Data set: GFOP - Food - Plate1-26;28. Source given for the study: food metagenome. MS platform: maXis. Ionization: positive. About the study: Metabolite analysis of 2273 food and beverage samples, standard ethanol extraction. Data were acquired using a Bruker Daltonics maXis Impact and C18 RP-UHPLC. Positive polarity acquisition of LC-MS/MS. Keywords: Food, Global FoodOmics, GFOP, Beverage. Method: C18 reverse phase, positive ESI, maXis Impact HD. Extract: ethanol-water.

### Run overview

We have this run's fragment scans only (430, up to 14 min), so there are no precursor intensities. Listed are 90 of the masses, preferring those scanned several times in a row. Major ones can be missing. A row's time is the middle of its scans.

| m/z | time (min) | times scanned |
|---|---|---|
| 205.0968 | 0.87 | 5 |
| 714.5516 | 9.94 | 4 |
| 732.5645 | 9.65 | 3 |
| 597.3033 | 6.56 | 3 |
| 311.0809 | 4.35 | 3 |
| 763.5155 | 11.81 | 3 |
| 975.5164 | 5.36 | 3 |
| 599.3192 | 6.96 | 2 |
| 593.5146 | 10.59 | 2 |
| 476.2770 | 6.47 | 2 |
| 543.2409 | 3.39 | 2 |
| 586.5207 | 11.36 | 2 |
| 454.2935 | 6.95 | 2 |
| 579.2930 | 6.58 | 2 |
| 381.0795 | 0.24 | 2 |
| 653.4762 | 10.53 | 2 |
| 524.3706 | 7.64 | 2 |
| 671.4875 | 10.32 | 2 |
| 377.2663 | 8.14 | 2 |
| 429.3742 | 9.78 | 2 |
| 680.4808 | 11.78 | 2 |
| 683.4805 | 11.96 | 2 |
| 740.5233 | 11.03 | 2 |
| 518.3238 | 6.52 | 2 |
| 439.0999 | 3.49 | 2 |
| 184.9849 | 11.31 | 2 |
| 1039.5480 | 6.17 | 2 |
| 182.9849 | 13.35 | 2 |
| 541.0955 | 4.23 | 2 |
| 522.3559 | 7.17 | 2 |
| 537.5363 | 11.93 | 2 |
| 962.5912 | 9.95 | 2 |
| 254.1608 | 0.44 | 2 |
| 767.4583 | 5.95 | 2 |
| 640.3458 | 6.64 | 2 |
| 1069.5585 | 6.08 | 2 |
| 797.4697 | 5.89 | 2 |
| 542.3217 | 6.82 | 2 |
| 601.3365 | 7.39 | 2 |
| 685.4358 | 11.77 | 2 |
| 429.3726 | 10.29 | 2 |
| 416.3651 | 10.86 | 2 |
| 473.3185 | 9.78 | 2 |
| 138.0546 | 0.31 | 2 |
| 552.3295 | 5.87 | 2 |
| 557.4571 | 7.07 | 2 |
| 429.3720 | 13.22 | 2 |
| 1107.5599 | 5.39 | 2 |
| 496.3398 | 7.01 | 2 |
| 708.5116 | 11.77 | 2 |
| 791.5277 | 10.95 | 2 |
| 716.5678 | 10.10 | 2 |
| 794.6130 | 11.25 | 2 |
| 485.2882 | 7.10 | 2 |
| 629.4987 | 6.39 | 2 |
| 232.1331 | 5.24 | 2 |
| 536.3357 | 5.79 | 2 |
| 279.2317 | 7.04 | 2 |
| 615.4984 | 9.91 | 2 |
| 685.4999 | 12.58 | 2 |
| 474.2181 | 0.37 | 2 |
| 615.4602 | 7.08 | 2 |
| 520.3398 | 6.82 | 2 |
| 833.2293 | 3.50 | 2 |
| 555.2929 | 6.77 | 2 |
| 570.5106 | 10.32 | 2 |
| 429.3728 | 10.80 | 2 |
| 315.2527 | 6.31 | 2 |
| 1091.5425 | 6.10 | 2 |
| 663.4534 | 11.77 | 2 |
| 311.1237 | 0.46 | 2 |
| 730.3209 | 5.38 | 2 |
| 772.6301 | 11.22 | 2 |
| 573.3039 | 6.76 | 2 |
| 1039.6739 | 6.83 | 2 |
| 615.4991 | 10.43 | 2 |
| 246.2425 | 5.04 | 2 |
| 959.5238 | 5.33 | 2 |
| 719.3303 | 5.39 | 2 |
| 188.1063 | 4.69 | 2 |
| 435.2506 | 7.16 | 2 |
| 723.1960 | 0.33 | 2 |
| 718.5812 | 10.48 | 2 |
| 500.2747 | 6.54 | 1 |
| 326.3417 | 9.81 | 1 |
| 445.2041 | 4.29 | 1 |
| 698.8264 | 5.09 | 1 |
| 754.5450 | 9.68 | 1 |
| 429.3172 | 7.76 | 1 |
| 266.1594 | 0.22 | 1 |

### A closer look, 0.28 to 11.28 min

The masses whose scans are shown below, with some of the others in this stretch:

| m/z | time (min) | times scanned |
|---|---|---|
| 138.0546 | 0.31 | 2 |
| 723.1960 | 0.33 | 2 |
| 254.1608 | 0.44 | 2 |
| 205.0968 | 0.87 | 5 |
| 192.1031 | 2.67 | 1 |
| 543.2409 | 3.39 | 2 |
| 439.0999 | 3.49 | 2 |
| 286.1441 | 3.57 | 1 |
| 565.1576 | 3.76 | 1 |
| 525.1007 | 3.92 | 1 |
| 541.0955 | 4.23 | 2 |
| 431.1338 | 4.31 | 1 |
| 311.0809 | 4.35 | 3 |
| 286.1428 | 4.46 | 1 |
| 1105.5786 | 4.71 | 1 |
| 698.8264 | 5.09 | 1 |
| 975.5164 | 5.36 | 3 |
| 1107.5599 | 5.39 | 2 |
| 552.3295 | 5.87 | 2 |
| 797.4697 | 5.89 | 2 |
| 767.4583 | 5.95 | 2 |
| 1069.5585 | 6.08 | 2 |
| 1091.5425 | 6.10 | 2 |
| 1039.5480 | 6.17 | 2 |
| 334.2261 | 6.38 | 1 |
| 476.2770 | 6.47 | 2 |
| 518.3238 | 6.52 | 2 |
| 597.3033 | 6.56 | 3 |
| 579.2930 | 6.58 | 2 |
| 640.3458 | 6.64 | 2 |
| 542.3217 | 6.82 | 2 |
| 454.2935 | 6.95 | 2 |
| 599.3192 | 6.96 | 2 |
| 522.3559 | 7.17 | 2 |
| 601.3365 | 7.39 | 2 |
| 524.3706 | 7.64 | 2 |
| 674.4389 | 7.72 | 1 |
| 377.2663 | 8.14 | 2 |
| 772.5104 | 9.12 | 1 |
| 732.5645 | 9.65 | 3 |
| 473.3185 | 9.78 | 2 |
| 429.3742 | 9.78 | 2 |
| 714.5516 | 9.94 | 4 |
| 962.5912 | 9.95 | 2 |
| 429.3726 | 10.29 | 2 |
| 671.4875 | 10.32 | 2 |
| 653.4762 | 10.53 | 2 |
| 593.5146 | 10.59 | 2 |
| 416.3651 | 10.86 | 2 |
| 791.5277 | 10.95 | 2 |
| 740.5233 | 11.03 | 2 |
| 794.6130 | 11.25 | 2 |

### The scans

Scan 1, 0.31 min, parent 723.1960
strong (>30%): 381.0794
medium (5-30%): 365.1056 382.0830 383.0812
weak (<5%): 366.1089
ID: Formula candidates: C27H40NaO21+ 0.55. Top candidate: [M+Na]+ of C27H40O21. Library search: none.

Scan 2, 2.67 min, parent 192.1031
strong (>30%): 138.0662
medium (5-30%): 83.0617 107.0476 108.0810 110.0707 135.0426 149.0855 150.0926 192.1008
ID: Losses from the precursor: C2H2O to 150.0926. By mass alone: 108.0810 C7H10N+. No confident formula. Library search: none.

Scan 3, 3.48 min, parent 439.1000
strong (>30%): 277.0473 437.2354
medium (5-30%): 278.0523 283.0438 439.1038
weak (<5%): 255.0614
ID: Ion formula C21H20NaO9+; adduct and structure open. Some main peaks are unassigned, so the spectrum may be mixed.

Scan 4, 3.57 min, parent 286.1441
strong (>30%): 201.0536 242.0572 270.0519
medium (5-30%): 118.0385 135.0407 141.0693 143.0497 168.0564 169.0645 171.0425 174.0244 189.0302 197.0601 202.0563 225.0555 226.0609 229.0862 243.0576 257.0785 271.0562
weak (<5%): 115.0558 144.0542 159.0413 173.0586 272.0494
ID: Ion formula C17H20NO3+; adduct and structure open.

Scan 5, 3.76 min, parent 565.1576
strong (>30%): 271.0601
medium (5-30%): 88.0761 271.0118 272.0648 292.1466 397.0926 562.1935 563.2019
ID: C26H29O14+; most likely C26H28O14 as [M+H]+. No structure assigned. A better scan would help confirm this. (p = 0.70).
Peaks:
  271.0601 C15H11O5+
  397.0926 C21H17O8+ (C5H12O6 lost)
Structure candidates for C26H28O14 [M+H]+, most likely first:
  0.06 Isovitexin 2''-O-arabinoside, O=c1cc(-c2ccc(O)cc2)oc2cc(O)c(C3OC(CO)C(O)C(O)C3OC3OCC(O)C(O)C3O)c(O)c12
  0.03 O=c1cc(-c2ccc(O)cc2)oc2c(C3OC(CO)C(O)C(O)C3OC3OCC(O)C(O)C3O)c(O)cc(O)c12
  0.03 O=c1cc(-c2ccc(O)cc2)oc2c(C3OC(CO)C(O)C(O)C3OC3OC(CO)C(O)C3O)c(O)cc(O)c12
  0.88 not listed

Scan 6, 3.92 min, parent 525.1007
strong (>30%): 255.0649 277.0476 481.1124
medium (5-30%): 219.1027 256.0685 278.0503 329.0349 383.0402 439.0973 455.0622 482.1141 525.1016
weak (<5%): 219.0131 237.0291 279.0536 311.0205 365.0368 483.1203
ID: [M+Na]+ of C24H22O12; probably Malonyldaidzin, O=C(O)CC(=O)OCC1OC(Oc2ccc3c(=O)c(-c4ccc(O)cc4)coc3c2)C(O)C(O)C1O or a near isomer. (p = 0.82).
Peaks:
  219.0131 C7H7O8+
  255.0649 C15H11O4+
  311.0205 C7H12NaO12+
  383.0402 C19H11O9+ (C5H11NaO3 lost)
  439.0973 C21H20NaO9+ (C3H2O3 lost)
  525.1016 precursor
Structure candidates for C24H22O12 [M+Na]+, most likely first:
  0.43 Malonyldaidzin, O=C(O)CC(=O)OCC1OC(Oc2ccc3c(=O)c(-c4ccc(O)cc4)coc3c2)C(O)C(O)C1O
  0.07 O=C(O)CC(=O)OCC1OC(Oc2cc(O)c3c(=O)c(-c4ccccc4)coc3c2)C(O)C(O)C1O
  0.50 not listed

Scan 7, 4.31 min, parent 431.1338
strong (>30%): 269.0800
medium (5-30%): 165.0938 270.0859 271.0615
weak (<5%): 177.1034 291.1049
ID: Losses from the precursor: C6H10O5 to 269.0800. No confident formula. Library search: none.

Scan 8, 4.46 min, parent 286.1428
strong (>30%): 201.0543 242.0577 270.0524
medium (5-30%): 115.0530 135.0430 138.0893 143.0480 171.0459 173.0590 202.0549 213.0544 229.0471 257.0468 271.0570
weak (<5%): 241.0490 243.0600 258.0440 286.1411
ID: Ion formula C17H20NO3+; adduct and structure open.

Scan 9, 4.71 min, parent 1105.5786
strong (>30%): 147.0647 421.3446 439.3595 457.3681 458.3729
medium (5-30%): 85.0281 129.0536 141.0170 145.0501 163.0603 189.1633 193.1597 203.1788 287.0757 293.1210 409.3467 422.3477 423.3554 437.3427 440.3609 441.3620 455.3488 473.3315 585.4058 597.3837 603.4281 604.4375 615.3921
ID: Ion formula C54H89O23+; adduct and structure open. (p = 0.99). Likely class: Prenol lipids.
Peaks:
  85.0281 C4H5O2+
  129.0536 C6H9O3+
  141.0170 C6H5O4+
  145.0501 C6H9O4+
  147.0647 C6H11O4+
  163.0603 C6H11O5+
  189.1633 C14H21+
  203.1788 C15H23+
  287.0757 C12H15O8+
  293.1210 C12H21O8+
  409.3467 C29H45O+
  421.3446 C30H45O+
  455.3488 C30H47O3+
  457.3681 C30H49O3+
  615.3921 C29H59O13+

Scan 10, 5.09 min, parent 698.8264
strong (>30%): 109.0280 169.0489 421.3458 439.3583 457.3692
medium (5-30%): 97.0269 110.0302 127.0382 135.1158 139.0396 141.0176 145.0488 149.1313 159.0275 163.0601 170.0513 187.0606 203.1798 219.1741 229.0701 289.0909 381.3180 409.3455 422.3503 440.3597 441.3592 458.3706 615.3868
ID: By mass alone: 149.1313 C11H17+, 135.1158 C10H15+, 109.0280 C6H5O2+. No confident formula. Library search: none.

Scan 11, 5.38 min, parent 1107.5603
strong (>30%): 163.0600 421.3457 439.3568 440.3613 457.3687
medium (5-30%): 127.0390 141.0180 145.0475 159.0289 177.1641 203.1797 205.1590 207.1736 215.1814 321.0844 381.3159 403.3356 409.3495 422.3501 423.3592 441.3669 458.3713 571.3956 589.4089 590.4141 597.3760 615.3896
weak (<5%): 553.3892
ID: [M+H]+ of C53H86O24; a weak lead is CC1(C)CC2C3=CCC4C5(C)CCC(OC6OC(C(=O)O)C(O)C(O)C6OC6OC(CO)C(O)C(O)C6O)C(C)(CO)C5CCC4(C)C3(C)CCC2(C)C(OC2OCC(O)C(O)C2OC2OC(CO)C(O)C(O)C2O)C1O or something close to it. (p = 0.53). Likely class: Organooxygen compounds.
Peaks:
  127.0390 C6H7O3+
  141.0180 C6H5O4+
  159.0289 C6H7O5+
  163.0600 C6H11O5+
  177.1641 C13H21+
  203.1797 C15H23+
  205.1590 C14H21O+
  207.1736 C14H23O+
  381.3159 C27H41O+
  403.3356 C30H43+
  421.3457 C30H45O+
  423.3592 C30H47O+
  439.3568 C30H47O2+
  615.3896 C36H55O8+

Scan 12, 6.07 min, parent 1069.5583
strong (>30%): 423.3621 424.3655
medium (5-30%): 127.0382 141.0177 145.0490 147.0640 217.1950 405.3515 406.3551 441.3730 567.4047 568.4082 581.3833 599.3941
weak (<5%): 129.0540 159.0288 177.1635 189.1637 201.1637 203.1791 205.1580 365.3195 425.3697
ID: [M+H]+ of C54H84O21; probably Soyasaponin bg, CC1=C(O)C(=O)CC(OC2CC(C)(C)CC3C4=CCC5C6(C)CCC(OC7OC(C(=O)O)C(O)C(O)C7OC7OC(CO)C(O)C(O)C7OC7OC(C)C(O)C(O)C7O)C(C)(CO)C6CCC5(C)C4(C)CCC23C)O1 or a near isomer. (p = 0.72).
Peaks:
  127.0382 C6H7O3+
  129.0540 C6H9O3+
  141.0177 C6H5O4+
  145.0490 C6H9O4+
  147.0640 C6H11O4+
  201.1637 C15H21+
  203.1791 C15H23+
  217.1950 C16H25+
  365.3195 C27H41+
  405.3515 C30H45+
  423.3621 C30H47O+
  441.3730 C30H49O2+
  599.3941 C36H55O7+

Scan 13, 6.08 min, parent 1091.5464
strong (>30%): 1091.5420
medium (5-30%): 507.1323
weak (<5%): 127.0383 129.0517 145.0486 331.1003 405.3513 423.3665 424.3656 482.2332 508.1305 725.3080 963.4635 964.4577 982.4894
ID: Elutes with scan 12, and together they fit one molecule, C54H84O21, as [M+H]+ there and [M+Na]+ here. [M+Na]+ of C54H84O21; probably Soyasaponin bg, CC1=C(O)C(=O)CC(OC2CC(C)(C)CC3C4=CCC5C6(C)CCC(OC7OC(C(=O)O)C(O)C(O)C7OC7OC(CO)C(O)C(O)C7OC7OC(C)C(O)C(O)C7O)C(C)(CO)C6CCC5(C)C4(C)CCC23C)O1 or a near isomer. (p = 0.78). Likely class: Prenol lipids.
Peaks:
  127.0383 C6H7O3+
  129.0517 C4H10NaO3+
  145.0486 C6H9O4+
  405.3513 C30H45+
  725.3080 C28H53O21+
  1091.5420 precursor

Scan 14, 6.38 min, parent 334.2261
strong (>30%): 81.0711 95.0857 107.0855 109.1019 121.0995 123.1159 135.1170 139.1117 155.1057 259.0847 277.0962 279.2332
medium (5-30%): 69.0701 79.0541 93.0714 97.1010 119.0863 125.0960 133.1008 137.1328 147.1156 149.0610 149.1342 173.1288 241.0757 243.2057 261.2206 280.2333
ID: By mass alone: 139.1117 C9H15O+, 137.1328 C10H17+, 135.1170 C10H15+, 133.1008 C10H13+, 125.0960 C8H13O+, 123.1159 C9H15+, 107.0855 C8H11+, 97.1010 C7H13+, 95.0857 C7H11+, 79.0541 C6H7+, 69.0701 C5H9+. No confident formula. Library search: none.

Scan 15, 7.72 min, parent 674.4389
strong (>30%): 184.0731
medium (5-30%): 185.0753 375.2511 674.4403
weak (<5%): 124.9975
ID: Tentative composition C35H65NO9P+. (p = 0.84). Likely class: Glycerophospholipids.
Peaks:
  184.0731 C5H15NO4P+
  375.2511 C23H35O4+
  674.4403 precursor

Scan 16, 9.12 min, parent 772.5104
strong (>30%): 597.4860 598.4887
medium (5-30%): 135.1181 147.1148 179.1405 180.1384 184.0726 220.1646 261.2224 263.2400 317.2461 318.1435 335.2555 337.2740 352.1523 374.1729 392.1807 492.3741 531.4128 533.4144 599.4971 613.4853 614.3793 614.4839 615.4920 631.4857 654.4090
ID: Tentative composition C41H75NO10P+. (p = 0.86). Likely class: Glycerophospholipids.
Peaks:
  180.1384 C11H18NO+
  184.0726 C5H15NO4P+
  317.2461 C21H33O2+
  337.2740 C21H37O3+
  392.1807 C17H31NO7P+
  614.3793 C32H57NO8P+ (C9H18O2 lost)
  631.4857 C39H68O4P+ (C2H7NO6 lost)
  654.4090 C35H61NO8P+ (C6H14O2 lost)

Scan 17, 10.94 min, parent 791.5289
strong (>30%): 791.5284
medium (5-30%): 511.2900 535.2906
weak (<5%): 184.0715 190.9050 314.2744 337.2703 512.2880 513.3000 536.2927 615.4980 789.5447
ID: Tentative composition C42H77N2NaO8P+. Another ion of the same compound would help confirm this. (p = 0.69).
Peaks:
  535.2906 C26H45N2NaO6P+
  791.5284 precursor

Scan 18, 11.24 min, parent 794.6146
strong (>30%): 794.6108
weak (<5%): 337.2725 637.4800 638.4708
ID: Ion formula C44H85NNaO9+; adduct and structure open. Another ion of the same compound would help confirm this.

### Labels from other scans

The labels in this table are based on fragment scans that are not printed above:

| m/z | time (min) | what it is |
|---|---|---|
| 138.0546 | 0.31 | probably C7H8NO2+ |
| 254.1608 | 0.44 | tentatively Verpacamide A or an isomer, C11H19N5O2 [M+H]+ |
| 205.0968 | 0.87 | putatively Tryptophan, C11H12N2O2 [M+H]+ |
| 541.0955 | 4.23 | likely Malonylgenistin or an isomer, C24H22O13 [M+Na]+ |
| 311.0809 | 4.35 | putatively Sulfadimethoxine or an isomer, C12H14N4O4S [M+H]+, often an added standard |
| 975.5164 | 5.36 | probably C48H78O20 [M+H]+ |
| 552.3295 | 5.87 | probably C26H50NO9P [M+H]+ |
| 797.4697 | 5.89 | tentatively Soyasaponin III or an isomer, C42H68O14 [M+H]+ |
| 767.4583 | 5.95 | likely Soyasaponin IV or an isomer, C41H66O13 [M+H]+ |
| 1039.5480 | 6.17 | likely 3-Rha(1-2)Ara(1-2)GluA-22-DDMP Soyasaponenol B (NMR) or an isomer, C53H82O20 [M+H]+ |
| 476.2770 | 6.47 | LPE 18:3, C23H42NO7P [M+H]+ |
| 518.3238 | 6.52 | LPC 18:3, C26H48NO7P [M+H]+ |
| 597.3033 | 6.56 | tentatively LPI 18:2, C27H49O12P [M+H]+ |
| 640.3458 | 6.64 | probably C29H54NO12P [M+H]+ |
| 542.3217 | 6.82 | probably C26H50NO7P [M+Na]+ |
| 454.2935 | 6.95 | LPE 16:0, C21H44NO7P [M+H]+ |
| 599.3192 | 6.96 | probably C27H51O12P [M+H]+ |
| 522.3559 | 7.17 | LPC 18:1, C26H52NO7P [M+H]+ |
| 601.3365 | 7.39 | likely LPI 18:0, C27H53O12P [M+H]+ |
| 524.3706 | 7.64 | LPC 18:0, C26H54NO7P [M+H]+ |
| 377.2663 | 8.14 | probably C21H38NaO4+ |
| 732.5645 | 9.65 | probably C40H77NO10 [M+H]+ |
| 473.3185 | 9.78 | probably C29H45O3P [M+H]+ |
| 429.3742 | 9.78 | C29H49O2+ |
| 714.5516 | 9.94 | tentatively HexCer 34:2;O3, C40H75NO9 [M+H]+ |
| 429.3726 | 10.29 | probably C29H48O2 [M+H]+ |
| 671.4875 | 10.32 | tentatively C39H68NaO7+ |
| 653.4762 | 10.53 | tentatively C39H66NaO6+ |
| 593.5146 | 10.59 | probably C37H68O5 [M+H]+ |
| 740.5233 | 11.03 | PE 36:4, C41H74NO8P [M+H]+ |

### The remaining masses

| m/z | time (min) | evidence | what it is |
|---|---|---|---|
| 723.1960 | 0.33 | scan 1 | unknown |
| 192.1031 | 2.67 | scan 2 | unknown |
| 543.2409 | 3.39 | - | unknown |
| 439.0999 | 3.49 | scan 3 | probably C21H20NaO9+ (the spectrum may be mixed) |
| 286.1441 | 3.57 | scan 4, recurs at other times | probably C17H20NO3+ (perhaps background, or a peak's tail) |
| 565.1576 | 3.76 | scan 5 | probably C26H28O14 [M+H]+ |
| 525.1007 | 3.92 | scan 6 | likely Malonyldaidzin or an isomer, C24H22O12 [M+Na]+ |
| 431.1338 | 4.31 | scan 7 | unknown |
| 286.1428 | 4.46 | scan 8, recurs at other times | probably C17H20NO3+ (perhaps background, or a peak's tail) |
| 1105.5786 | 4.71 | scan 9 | C54H89O23+ |
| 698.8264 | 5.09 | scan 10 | unknown |
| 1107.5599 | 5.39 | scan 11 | tentatively CC1(C)CC2C3=CCC4C5(C)CCC(OC6OC(C(=O)O)C(O)C(O)C6OC6OC(CO)C(O)C(O)C6O)C(C)(CO)C5CCC4(C)C3(C)CCC2(C)C(OC2OCC(O)C(O)C2OC2OC(CO)C(O)C(O)C2O)C1O or an isomer, C53H86O24 [M+H]+ |
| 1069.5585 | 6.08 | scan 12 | likely Soyasaponin bg or an isomer, C54H84O21 [M+H]+ |
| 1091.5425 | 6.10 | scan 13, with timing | probably [M+Na]+ of the molecule that gives 1069.5585 (likely Soyasaponin bg or an isomer) |
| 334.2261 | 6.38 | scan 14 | unknown |
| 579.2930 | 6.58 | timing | probably [M+H-H2O]+ of the molecule that gives 597.3033 (tentatively LPI 18:2) |
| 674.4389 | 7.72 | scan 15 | tentatively C35H65NO9P+ |
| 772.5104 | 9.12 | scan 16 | tentatively C41H75NO10P+ |
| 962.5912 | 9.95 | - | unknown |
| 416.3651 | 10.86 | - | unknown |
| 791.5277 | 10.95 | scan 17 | tentatively C42H77N2NaO8P+ |
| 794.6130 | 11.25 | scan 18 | probably C44H85NNaO9+ |

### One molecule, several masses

- At 6.08 min, 2 masses probably come from one molecule, likely Soyasaponin bg or an isomer (C54H84O21): 1069.5585 [M+H]+ and 1091.5425 [M+Na]+.
- At 6.56 min, 2 masses probably come from one molecule, tentatively LPI 18:2 (C27H49O12P): 597.3033 [M+H]+ and 579.2930 [M+H-H2O]+.